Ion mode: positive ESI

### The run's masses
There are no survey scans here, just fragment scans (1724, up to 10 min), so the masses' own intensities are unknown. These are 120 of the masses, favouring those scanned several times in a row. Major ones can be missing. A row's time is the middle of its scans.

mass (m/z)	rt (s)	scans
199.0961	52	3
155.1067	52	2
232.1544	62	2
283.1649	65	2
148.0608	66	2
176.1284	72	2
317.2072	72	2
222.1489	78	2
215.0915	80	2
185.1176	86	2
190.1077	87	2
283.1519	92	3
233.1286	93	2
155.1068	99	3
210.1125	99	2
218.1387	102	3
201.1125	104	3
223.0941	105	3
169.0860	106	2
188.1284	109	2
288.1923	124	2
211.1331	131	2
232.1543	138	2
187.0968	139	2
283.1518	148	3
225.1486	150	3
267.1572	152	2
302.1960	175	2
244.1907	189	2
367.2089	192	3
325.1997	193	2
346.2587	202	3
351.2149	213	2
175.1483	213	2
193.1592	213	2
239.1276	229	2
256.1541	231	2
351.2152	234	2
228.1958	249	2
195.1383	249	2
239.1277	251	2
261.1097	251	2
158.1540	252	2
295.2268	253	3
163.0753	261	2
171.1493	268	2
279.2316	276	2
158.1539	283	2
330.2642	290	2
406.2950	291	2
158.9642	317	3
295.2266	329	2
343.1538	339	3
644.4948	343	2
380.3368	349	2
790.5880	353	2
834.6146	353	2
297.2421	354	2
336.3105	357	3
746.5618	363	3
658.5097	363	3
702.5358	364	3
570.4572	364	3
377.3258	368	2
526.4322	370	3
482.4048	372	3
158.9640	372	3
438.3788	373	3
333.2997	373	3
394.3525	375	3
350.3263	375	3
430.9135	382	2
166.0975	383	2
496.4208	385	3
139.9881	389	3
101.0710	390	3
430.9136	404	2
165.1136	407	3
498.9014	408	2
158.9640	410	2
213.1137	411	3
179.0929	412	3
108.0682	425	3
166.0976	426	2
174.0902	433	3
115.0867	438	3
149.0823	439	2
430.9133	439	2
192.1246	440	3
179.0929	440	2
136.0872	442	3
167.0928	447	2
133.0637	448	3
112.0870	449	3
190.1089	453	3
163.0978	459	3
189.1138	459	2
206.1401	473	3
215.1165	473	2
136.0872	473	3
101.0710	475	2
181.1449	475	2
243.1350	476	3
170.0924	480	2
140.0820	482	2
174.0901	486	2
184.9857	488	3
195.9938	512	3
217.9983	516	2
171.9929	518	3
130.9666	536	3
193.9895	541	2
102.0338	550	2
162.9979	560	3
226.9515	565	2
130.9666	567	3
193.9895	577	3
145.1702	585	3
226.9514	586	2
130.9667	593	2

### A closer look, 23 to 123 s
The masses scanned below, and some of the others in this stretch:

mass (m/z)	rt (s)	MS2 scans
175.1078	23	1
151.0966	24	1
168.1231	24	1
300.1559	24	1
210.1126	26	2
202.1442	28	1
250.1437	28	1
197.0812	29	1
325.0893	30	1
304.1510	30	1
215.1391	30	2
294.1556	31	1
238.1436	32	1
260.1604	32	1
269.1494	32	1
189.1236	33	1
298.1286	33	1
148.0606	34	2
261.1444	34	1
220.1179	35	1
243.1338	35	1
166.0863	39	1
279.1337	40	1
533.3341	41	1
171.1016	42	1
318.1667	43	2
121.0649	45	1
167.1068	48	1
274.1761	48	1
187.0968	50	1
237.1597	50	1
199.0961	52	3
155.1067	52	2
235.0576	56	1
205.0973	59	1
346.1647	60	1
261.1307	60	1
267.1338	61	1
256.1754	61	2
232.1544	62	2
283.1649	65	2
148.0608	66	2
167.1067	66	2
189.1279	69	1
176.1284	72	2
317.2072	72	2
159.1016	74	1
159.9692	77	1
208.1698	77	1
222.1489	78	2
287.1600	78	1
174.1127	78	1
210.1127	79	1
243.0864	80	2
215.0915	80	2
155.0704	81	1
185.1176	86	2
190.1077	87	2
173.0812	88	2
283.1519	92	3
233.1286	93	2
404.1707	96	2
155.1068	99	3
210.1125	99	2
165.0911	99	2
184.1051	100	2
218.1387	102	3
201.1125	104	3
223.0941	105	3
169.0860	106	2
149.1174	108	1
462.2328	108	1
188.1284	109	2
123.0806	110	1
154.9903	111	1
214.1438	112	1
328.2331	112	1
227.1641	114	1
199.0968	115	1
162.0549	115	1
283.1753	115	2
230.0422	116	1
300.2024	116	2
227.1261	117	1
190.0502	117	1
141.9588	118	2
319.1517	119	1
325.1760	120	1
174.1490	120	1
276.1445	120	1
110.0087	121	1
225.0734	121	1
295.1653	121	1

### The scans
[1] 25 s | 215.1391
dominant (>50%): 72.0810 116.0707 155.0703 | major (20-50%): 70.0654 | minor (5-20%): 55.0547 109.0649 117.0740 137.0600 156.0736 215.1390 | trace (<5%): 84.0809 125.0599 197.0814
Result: [M+H]+ of C10H18N2O3. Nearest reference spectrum Valylproline, C(N)(C(=O)N1CCCC1C(=O)O)C(C)C; the fit is partial, so an isomer is as likely. Class: Organic acids and derivatives > Carboxylic acids and derivatives.
Peak assignments:
- 55.0547 C4H7+
- 70.0654 C4H8N+
- 72.0810 C4H10N+
- 84.0809 C5H10N+
- 116.0707 C5H10NO2+
- 215.1390 C10H19N2O3+ precursor

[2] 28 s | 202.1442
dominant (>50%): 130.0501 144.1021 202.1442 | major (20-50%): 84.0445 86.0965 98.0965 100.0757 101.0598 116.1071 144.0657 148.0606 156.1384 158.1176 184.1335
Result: Likely formula C10H19NO3 ([M+H]+, ion C10H20NO3+). Class: Carboxylic acids and derivatives.
Peak assignments:
- 84.0445 C4H6NO+
- 86.0965 C5H12N+
- 98.0965 C6H12N+
- 100.0757 C5H10NO+
- 101.0598 C5H9O2+
- 116.1071 C6H14NO+
- 130.0501 C5H8NO3+
- 144.0657 C6H10NO3+
- 144.1021 C7H14NO2+
- 156.1384 C9H18NO+
- 158.1176 C8H16NO2+
- 184.1335 C10H18NO2+
- 202.1442 C10H20NO3+ precursor
Ranked candidates for C10H19NO3 [M+H]+:
- CCC(C)C(NCCC(C)=O)C(=O)O (in silico), p=5%
- CC(=O)CC(C)NC(C(=O)O)C(C)C, p=5%
- CC(=O)CCNC(CC(C)C)C(=O)O (in silico), p=4%
- other, p=86%

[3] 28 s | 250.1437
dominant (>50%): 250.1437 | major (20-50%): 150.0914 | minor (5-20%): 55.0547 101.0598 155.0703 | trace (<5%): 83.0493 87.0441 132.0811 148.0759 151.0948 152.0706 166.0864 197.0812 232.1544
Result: Composition C14H20NO3+; not identified further.
Peak assignments:
- 55.0547 C4H7+
- 83.0493 C5H7O+
- 87.0441 C4H7O2+
- 101.0598 C5H9O2+
- 132.0811 C9H10N+
- 148.0759 C9H10NO+
- 150.0914 C9H12NO+
- 152.0706 C8H10NO2+
- 155.0703 C8H11O3+
- 166.0864 C9H12NO2+
- 250.1437 C14H20NO3+ precursor

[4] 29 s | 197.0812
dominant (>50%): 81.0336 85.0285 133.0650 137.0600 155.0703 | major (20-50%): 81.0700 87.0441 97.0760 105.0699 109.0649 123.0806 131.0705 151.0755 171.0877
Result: C10H13O4+ fits the precursor's mass; [M+H]+ of C10H12O4. Structure not assigned.
Peak assignments:
- 81.0336 C5H5O+
- 81.0700 C6H9+
- 85.0285 C4H5O2+
- 87.0441 C4H7O2+
- 105.0699 C8H9+
- 109.0649 C7H9O+
- 123.0806 C8H11O+
- 131.0705 C6H11O3+
- 133.0650 C9H9O+
- 137.0600 C8H9O2+
- 151.0755 C9H11O2+
- 155.0703 C8H11O3+

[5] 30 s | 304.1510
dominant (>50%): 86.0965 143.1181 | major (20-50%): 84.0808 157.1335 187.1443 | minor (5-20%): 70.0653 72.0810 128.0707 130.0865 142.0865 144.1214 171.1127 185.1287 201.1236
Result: Likely formula C12H21N3O6 ([M+H]+, ion C12H22N3O6+).
Peak assignments:
- 70.0653 C4H8N+
- 72.0810 C4H10N+
- 84.0808 C5H10N+
- 86.0965 C5H12N+
- 128.0707 C6H10NO2+
- 130.0865 C6H12NO2+
- 142.0865 C7H12NO2+
- 143.1181 C7H15N2O+
- 157.1335 C8H17N2O+
- 171.1127 C8H15N2O2+
- 185.1287 C9H17N2O2+
- 187.1443 C9H19N2O2+
- 201.1236 C9H17N2O3+
Ranked candidates for C12H21N3O6 [M+H]+:
- Gly-Ile-Asp, CCC(C)C(NC(=O)CN)C(=O)NC(CC(=O)O)C(=O)O, p=10%
- Gly-Leu-Asp, CC(C)CC(NC(=O)CN)C(=O)NC(CC(=O)O)C(=O)O, p=6%
- other, p=84%

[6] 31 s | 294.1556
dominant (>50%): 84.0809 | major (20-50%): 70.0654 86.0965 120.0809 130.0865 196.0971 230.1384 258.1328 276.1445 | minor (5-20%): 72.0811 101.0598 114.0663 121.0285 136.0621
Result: Tentative composition C12H24NO7+. A better scan would help confirm this.
Peak assignments:
- 70.0654 C4H8N+
- 72.0811 C4H10N+
- 84.0809 C5H10N+
- 86.0965 C5H12N+
- 101.0598 C5H9O2+
- 120.0809 C8H10N+
- 121.0285 C7H5O2+
- 130.0865 C6H12NO2+
- 196.0971 C10H14NO3+
- 230.1384 C11H20NO4+
- 258.1328 C12H20NO5+
- 276.1445 C12H22NO6+

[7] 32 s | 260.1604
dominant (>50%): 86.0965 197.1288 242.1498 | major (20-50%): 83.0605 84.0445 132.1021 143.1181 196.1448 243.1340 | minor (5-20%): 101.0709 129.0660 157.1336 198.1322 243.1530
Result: Likely formula C11H21N3O4 ([M+H]+, ion C11H22N3O4+). Class: Carboxylic acids and derivatives.
Peak assignments:
- 83.0605 C4H7N2+
- 84.0445 C4H6NO+
- 86.0965 C5H12N+
- 101.0709 C4H9N2O+
- 129.0660 C5H9N2O2+
- 132.1021 C6H14NO2+
- 143.1181 C7H15N2O+
- 157.1336 C8H17N2O+
- 196.1448 C10H18N3O+
- 197.1288 C10H17N2O2+
- 242.1498 C11H20N3O3+
- 243.1340 C11H19N2O4+
Ranked candidates for C11H21N3O4 [M+H]+:
- Gln-Ile, CCC(C)C(NC(=O)C(N)CCC(N)=O)C(=O)O, p=10%
- Gln-Leu, CC(C)CC(NC(=O)C(N)CCC(N)=O)C(=O)O, p=6%
- other, p=84%

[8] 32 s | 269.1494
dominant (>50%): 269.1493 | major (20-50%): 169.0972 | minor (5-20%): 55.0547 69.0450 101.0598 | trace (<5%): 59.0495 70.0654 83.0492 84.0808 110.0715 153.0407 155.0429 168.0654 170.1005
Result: Tentative composition C13H21N2O4+. This ion alone may not settle the call.
Peak assignments:
- 55.0547 C4H7+
- 59.0495 C3H7O+
- 69.0450 C3H5N2+
- 70.0654 C4H8N+
- 83.0492 C5H7O+
- 84.0808 C5H10N+
- 101.0598 C5H9O2+
- 168.0654 C8H10NO3+
- 169.0972 C8H13N2O2+
- 269.1493 C13H21N2O4+ precursor

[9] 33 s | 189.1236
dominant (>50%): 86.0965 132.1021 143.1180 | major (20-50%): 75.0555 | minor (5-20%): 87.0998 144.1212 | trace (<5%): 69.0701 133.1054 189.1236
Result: Likely formula C8H16N2O3 ([M+H]+, ion C8H17N2O3+). Class: Carboxylic acids and derivatives.
Peak assignments:
- 75.0555 C2H7N2O+
- 86.0965 C5H12N+
- 132.1021 C6H14NO2+
- 143.1180 C7H15N2O+
- 189.1236 C8H17N2O3+ precursor
Ranked candidates for C8H16N2O3 [M+H]+:
- Gly-Ile, CCC(C)C(NC(=O)CN)C(=O)O, p=15%
- Gly-Leu, CC(C)CC(NC(=O)CN)C(=O)O, p=12%
- other, p=73%

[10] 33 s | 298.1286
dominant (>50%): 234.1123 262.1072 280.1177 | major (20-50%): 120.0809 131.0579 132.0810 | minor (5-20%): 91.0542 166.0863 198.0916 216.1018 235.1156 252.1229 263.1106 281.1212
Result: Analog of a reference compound (O=CC(NC(Cc1ccccc1)C(=O)O)C(O)C(O)C(O)CO); mass difference -30.0106, -CH2O. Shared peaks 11, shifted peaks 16. That gives C14H19NO6 ([M+H]+). The link is tentative.
Peak assignments:
- 91.0542 C7H7+
- 120.0809 C8H10N+
- 132.0810 C9H10N+
- 166.0863 C9H12NO2+
- 198.0916 C13H12NO+
- 216.1018 C13H14NO2+
- 234.1123 C13H16NO3+
- 252.1229 C13H18NO4+
- 262.1072 C14H16NO4+
- 280.1177 C14H18NO5+

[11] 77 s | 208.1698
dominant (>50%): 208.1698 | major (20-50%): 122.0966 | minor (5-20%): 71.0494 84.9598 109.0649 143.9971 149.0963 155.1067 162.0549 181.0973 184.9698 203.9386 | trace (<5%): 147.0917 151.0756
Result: Tentative composition C13H22NO+.

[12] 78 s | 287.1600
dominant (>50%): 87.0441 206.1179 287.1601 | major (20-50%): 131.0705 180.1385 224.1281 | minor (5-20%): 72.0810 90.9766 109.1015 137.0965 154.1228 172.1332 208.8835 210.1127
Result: Tentative composition C13H23N2O5+.
Peak assignments:
- 72.0810 C4H10N+
- 87.0441 C4H7O2+
- 109.1015 C8H13+
- 131.0705 C6H11O3+
- 137.0965 C9H13O+
- 154.1228 C9H16NO+
- 172.1332 C9H18NO2+
- 180.1385 C11H18NO+
- 206.1179 C12H16NO2+
- 210.1127 C11H16NO3+
- 224.1281 C12H18NO3+
- 287.1601 C13H23N2O5+ precursor

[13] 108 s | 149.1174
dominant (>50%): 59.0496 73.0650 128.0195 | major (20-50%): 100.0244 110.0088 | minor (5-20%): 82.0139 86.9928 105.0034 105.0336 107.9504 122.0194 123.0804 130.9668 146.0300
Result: Likely formula C7H16O3 ([M+H]+, ion C7H17O3+).

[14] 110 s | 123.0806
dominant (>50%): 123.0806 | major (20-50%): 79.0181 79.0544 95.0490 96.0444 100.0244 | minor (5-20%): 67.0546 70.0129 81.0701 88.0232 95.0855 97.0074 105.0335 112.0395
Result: Likely formula C8H10O ([M+H]+, ion C8H11O+).
Peak assignments:
- 67.0546 C5H7+
- 79.0181 C5H3O+
- 79.0544 C6H7+
- 81.0701 C6H9+
- 95.0490 C6H7O+
- 95.0855 C7H11+
- 123.0806 C8H11O+ precursor
Ranked candidates for C8H10O [M+H]+:
- 1-Phenylethanol, CC(O)c1ccccc1, p=12%
- 2-Phenylethanol, OCCc1ccccc1, p=5%
- 2-Methylbenzyl alcohol, Cc1ccccc1CO, p=5%
- other, p=78%

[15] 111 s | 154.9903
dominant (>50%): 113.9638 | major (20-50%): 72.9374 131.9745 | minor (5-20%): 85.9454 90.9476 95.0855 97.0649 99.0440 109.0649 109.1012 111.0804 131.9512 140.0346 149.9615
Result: Reads as inorganic or metal-containing ion.

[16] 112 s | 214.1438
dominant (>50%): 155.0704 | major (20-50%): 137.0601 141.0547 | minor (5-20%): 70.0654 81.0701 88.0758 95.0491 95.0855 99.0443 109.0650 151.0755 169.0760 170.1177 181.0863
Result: Likely formula C11H16O3 ([M+NH4]+, ion C11H20NO3+).
Peak assignments:
- 81.0701 C6H9+
- 95.0491 C6H7O+
- 95.0855 C7H11+
- 99.0443 C5H7O2+
- 109.0650 C7H9O+
- 137.0601 C8H9O2+
- 141.0547 C7H9O3+
- 151.0755 C9H11O2+
- 155.0704 C8H11O3+
- 170.1177 C9H16NO2+

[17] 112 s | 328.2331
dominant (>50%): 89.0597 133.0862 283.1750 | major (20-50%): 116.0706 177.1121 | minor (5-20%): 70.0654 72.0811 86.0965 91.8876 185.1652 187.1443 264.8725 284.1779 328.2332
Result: Tentative composition C14H34NO7+.
Peak assignments:
- 89.0597 C4H9O2+
- 133.0862 C6H13O3+
- 177.1121 C8H17O4+
- 283.1750 C12H27O7+
- 328.2332 C14H34NO7+ precursor

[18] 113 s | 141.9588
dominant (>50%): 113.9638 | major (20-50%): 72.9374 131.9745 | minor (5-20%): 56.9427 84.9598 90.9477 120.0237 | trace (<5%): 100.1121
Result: Reads as inorganic or metal-containing ion.

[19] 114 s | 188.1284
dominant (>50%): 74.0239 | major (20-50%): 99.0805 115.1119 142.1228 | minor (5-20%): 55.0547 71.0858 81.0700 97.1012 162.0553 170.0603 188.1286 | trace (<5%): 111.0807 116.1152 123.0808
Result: [M+H]+ of C9H17NO3; best candidate, uncertain: 2-amino-4-oxononanoic acid, CCCCCC(=O)CC(N)C(=O)O. Class: Carboxylic acids and derivatives.
Peak assignments:
- 55.0547 C4H7+
- 71.0858 C5H11+
- 74.0239 C2H4NO2+
- 81.0700 C6H9+
- 97.1012 C7H13+
- 99.0805 C6H11O+
- 111.0807 C7H11O+
- 115.1119 C7H15O+
- 123.0808 C8H11O+
- 142.1228 C8H16NO+
- 188.1286 C9H18NO3+ precursor
Ranked candidates for C9H17NO3 [M+H]+:
- 2-amino-4-oxononanoic acid, CCCCCC(=O)CC(N)C(=O)O, p=69%
- other, p=31%

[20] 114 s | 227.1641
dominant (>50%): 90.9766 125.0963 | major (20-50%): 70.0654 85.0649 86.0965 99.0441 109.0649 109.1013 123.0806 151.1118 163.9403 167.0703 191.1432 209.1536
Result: Neutral losses: H2O to 209.1536, 2 H2O to 191.1432. Small ions: 151.1118 C10H15O+, 125.0963 C8H13O+, 123.0806 C8H11O+, 109.1013 C8H13+, 109.0649 C7H9O+, 99.0441 C5H7O2+, 85.0649 C5H9O+. No confident formula. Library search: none.

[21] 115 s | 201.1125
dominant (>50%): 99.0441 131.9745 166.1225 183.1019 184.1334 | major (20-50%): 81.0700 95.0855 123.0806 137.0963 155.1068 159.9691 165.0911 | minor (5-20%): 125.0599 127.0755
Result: Composition C10H17O4+; not identified further.
Peak assignments:
- 81.0700 C6H9+
- 95.0855 C7H11+
- 99.0441 C5H7O2+
- 123.0806 C8H11O+
- 125.0599 C7H9O2+
- 127.0755 C7H11O2+
- 137.0963 C9H13O+
- 155.1068 C9H15O2+
- 165.0911 C10H13O2+
- 183.1019 C10H15O3+

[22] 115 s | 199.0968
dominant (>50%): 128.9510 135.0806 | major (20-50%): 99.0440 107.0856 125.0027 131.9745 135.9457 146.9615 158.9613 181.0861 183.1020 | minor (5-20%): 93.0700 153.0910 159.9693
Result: Composition C10H15O4+; not identified further. A better scan would help confirm this. Much of the strong signal is not assigned to this ion.

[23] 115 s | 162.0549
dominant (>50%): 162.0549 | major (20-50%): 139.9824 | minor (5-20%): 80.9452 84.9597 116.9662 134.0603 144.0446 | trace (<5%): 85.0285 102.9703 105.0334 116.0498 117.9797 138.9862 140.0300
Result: Composition C9H8NO2+; not identified further. Possibly formed in the source.

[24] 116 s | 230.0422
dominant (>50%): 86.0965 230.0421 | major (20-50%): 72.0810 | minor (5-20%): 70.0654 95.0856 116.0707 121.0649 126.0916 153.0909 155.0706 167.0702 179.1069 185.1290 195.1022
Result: Composition C10H9NNaO4+; not identified further. This ion alone may not settle the call. Much of the strong signal is not assigned to this ion.

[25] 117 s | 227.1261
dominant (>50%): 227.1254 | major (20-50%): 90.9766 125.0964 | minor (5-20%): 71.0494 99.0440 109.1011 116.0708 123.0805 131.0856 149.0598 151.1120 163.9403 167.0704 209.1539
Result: Small ions: 151.1120 C10H15O+, 125.0964 C8H13O+, 123.0805 C8H11O+, 109.1011 C8H13+, 99.0440 C5H7O2+, 71.0494 C4H7O+. No confident formula. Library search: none.

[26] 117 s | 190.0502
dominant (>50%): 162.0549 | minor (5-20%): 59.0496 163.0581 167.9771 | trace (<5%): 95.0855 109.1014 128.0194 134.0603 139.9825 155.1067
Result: [M+H]+ of C10H7NO3; best candidate, uncertain: Kynurenic acid, O=C(O)c1cc(=O)c2ccccc2[nH]1. Class: Quinolines and derivatives.
Peak assignments:
- 162.0549 C9H8NO2+
Ranked candidates for C10H7NO3 [M+H]+:
- Kynurenic acid, O=C(O)c1cc(=O)c2ccccc2[nH]1, p=53%
- 8-hydroxy-2-quinolinecarboxylic acid, O=C(O)c1ccc2cccc(O)c2n1, p=5%
- other, p=42%

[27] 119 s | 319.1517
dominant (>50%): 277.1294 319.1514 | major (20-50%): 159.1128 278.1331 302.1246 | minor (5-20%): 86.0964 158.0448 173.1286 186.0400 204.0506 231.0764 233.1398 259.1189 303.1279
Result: Tentative composition C14H19N6O3+. A better scan would help confirm this.
Peak assignments:
- 86.0964 C5H12N+
- 159.1128 C7H15N2O2+
- 231.0764 C12H11N2O3+
- 233.1398 C12H17N4O+
- 259.1189 C13H15N4O2+
- 277.1294 C13H17N4O3+
- 302.1246 C14H16N5O3+
- 319.1514 C14H19N6O3+ precursor

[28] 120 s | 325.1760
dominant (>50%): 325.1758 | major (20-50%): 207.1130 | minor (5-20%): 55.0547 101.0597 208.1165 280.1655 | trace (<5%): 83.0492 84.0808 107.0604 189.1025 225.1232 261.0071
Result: Tentative composition C16H25N2O5+. A better scan would help confirm this.
Peak assignments:
- 55.0547 C4H7+
- 101.0597 C5H9O2+
- 107.0604 C6H7N2+
- 189.1025 C11H13N2O+
- 207.1130 C11H15N2O2+
- 225.1232 C11H17N2O3+
- 325.1758 C16H25N2O5+ precursor

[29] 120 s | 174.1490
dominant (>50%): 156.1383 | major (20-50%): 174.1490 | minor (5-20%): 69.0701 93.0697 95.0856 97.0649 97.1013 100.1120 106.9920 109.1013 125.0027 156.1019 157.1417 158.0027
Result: [M+H]+ of C9H19NO2; best candidate, uncertain: 9-aminononanoic acid, NCCCCCCCCC(=O)O.
Peak assignments:
- 69.0701 C5H9+
- 93.0697 C7H9+
- 95.0856 C7H11+
- 97.0649 C6H9O+
- 97.1013 C7H13+
- 100.1120 C6H14N+
- 109.1013 C8H13+
- 156.1383 C9H18NO+
- 174.1490 C9H20NO2+ precursor
Ranked candidates for C9H19NO2 [M+H]+:
- 9-aminononanoic acid, NCCCCCCCCC(=O)O, p=64%
- other, p=36%

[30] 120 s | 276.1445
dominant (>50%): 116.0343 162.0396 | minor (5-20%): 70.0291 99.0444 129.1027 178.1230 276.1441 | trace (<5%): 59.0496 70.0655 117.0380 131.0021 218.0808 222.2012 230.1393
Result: Likely formula C12H21NO6 ([M+H]+, ion C12H22NO6+). Class: Carboxylic acids and derivatives.
Peak assignments:
- 59.0496 C3H7O+
- 70.0291 C3H4NO+
- 70.0655 C4H8N+
- 99.0444 C5H7O2+
- 116.0343 C4H6NO3+
- 162.0396 C5H8NO5+
- 178.1230 C11H16NO+
- 230.1393 C11H20NO4+
- 276.1441 C12H22NO6+ precursor

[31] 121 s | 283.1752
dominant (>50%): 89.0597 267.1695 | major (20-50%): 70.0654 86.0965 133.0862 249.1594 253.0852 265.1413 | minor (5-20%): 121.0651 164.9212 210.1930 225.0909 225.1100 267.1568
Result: Small ions: 133.0862 C6H13O3+, 89.0597 C4H9O2+, 86.0965 C5H12N+, 70.0654 C4H8N+. Commonly read as 133.0862 (polyethylene glycol unit), 89.0597 (polyethylene glycol unit), 86.0965 (leucine or isoleucine immonium), though other structures fit. No confident formula. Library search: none.

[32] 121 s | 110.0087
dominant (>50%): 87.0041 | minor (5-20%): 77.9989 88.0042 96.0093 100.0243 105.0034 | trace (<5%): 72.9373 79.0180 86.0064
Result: Probably not a sample metabolite as such: magnesium adduct ion, MgC3H4NO2+.

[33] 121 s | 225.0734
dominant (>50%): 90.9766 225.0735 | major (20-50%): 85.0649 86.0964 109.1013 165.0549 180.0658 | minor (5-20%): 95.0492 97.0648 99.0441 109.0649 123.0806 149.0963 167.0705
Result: Small ions: 123.0806 C8H11O+, 109.0649 C7H9O+, 99.0441 C5H7O2+, 97.0648 C6H9O+, 95.0492 C6H7O+, 85.0649 C5H9O+. No confident formula. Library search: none.

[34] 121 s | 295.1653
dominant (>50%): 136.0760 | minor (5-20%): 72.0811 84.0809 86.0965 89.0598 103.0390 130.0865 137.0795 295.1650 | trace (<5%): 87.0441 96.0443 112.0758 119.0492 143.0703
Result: [M+H]+ of C15H22N2O4; probably H-Tyr-Ile-OH, CCC(C)C(NC(=O)C(N)Cc1ccc(O)cc1)C(=O)O or a near isomer. Class: Carboxylic acids and derivatives.
Peak assignments:
- 72.0811 C4H10N+
- 84.0809 C5H10N+
- 86.0965 C5H12N+
- 96.0443 C5H6NO+
- 103.0390 C4H7O3+
- 119.0492 C8H7O+
- 130.0865 C6H12NO2+
- 136.0760 C8H10NO+
- 143.0703 C7H11O3+
- 295.1650 C15H23N2O4+ precursor
Ranked candidates for C15H22N2O4 [M+H]+:
- H-Tyr-Ile-OH, CCC(C)C(NC(=O)C(N)Cc1ccc(O)cc1)C(=O)O, p=16%
- H-Tyr-Leu-OH, CC(C)CC(NC(=O)C(N)Cc1ccc(O)cc1)C(=O)O, p=9%
- other, p=75%

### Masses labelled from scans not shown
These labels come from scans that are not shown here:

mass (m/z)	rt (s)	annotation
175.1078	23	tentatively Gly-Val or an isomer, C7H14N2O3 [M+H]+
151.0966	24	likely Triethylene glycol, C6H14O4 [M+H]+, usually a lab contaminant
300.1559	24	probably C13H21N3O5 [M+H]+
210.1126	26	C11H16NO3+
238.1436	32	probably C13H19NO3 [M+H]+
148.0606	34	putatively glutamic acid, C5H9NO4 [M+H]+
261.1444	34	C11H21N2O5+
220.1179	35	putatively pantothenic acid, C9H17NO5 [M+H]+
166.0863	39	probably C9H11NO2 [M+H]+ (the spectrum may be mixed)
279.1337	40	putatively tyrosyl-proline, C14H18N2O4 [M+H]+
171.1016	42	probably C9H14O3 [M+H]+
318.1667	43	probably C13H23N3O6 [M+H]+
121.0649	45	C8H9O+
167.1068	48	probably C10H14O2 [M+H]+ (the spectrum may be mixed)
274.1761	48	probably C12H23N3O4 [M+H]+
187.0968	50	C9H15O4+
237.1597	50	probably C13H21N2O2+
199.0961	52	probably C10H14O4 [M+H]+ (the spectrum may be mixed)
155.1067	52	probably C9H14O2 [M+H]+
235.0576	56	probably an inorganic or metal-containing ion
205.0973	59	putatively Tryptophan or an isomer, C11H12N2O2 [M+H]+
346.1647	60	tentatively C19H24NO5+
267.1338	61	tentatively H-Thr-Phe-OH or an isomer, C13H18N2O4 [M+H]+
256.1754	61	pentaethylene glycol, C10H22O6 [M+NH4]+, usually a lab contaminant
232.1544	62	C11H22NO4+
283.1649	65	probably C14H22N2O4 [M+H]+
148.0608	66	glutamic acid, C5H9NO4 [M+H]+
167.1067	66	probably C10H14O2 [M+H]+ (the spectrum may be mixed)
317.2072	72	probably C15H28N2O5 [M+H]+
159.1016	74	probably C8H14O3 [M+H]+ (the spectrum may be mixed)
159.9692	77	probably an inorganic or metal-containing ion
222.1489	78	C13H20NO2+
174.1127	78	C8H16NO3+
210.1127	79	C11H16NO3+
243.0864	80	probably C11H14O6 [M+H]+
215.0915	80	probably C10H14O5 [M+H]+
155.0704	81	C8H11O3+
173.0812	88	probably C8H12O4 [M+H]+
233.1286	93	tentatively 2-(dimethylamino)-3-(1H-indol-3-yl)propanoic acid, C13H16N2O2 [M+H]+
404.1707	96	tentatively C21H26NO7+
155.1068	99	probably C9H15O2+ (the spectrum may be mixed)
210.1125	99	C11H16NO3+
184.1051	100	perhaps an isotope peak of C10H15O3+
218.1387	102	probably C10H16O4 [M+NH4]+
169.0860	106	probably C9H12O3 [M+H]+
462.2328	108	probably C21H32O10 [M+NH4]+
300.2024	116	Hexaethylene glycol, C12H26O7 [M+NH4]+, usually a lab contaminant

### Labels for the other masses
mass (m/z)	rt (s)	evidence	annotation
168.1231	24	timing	probably [M+NH4]+ of the molecule that gives 151.0966 (likely Triethylene glycol), usually a lab contaminant
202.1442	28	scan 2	probably C10H19NO3 [M+H]+
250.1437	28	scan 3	C14H20NO3+
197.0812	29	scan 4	probably C10H12O4 [M+H]+
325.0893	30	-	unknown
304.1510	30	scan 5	probably C12H21N3O6 [M+H]+
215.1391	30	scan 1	tentatively Valylproline or an isomer, C10H18N2O3 [M+H]+
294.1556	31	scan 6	tentatively C12H24NO7+
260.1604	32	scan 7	probably C11H21N3O4 [M+H]+
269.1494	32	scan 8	tentatively C13H21N2O4+
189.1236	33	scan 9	probably C8H16N2O3 [M+H]+
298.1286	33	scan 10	probably C14H19NO6 [M+H]+
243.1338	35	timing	probably [M+H-NH3]+ of the molecule that gives 260.1604 (C11H21N3O4)
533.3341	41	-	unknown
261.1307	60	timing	probably [M+Na]+ of the molecule that gives 256.1754 (pentaethylene glycol), usually a lab contaminant
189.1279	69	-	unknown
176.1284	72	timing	probably [M+NH4]+ of the molecule that gives 159.1016 (C8H14O3)
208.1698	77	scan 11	tentatively C13H22NO+
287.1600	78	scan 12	tentatively C13H23N2O5+
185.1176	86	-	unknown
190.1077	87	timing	probably [M+NH4]+ of the molecule that gives 173.0812 (C8H12O4)
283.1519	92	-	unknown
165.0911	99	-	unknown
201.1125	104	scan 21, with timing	probably [M+H]+ of the molecule that gives 218.1387 (C10H16O4)
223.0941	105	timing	probably [M+Na]+ of the molecule that gives 218.1387 (C10H16O4)
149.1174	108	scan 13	probably C7H16O3 [M+H]+
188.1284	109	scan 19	tentatively 2-amino-4-oxononanoic acid, C9H17NO3 [M+H]+
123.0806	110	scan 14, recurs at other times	probably C8H10O [M+H]+ (perhaps background, or a peak's tail)
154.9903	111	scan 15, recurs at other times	probably an inorganic or metal-containing ion (perhaps background, or a peak's tail)
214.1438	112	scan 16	probably C11H16O3 [M+NH4]+
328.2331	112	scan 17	tentatively C14H34NO7+
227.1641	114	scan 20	unknown
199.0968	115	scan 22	probably C10H15O4+ (the spectrum may be mixed)
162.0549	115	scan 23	probably C9H8NO2+
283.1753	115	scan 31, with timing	probably [M+H]+ of the molecule that gives 300.2024 (Hexaethylene glycol), usually a lab contaminant
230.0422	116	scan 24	probably C10H9NNaO4+ (the spectrum may be mixed)
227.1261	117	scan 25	unknown
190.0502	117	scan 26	tentatively Kynurenic acid, C10H7NO3 [M+H]+
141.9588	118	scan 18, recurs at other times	probably an inorganic or metal-containing ion (perhaps background, or a peak's tail)
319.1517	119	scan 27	tentatively C14H19N6O3+
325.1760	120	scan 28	tentatively C16H25N2O5+
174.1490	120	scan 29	tentatively 9-aminononanoic acid, C9H19NO2 [M+H]+
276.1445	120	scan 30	probably C12H21NO6 [M+H]+
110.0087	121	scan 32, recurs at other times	probably a magnesium adduct ion (perhaps background, or a peak's tail)
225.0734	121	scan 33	unknown
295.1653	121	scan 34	likely H-Tyr-Ile-OH or an isomer, C15H22N2O4 [M+H]+

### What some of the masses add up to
- At 24 s, 2 masses probably come from one molecule, likely Triethylene glycol (C6H14O4), usually a lab contaminant: 151.0966 [M+H]+ and 168.1231 [M+NH4]+.
- At 32 s, 2 masses probably come from one molecule, C11H21N3O4: 260.1604 [M+H]+ and 243.1338 [M+H-NH3]+.
- At 61 s, 2 masses probably come from one molecule, pentaethylene glycol (C10H22O6), usually a lab contaminant: 256.1754 [M+NH4]+ and 261.1307 [M+Na]+.
- At 74 s, 2 masses probably come from one molecule, C8H14O3: 159.1016 [M+H]+ and 176.1284 [M+NH4]+.
- At 88 s, 2 masses probably come from one molecule, C8H12O4: 173.0812 [M+H]+ and 190.1077 [M+NH4]+.
- At 102 s, 3 masses probably come from one molecule, C10H16O4: 218.1387 [M+NH4]+, 201.1125 [M+H]+ and 223.0941 [M+Na]+.
- At 116 s, 2 masses probably come from one molecule, Hexaethylene glycol (C12H26O7), usually a lab contaminant: 300.2024 [M+NH4]+ and 283.1753 [M+H]+.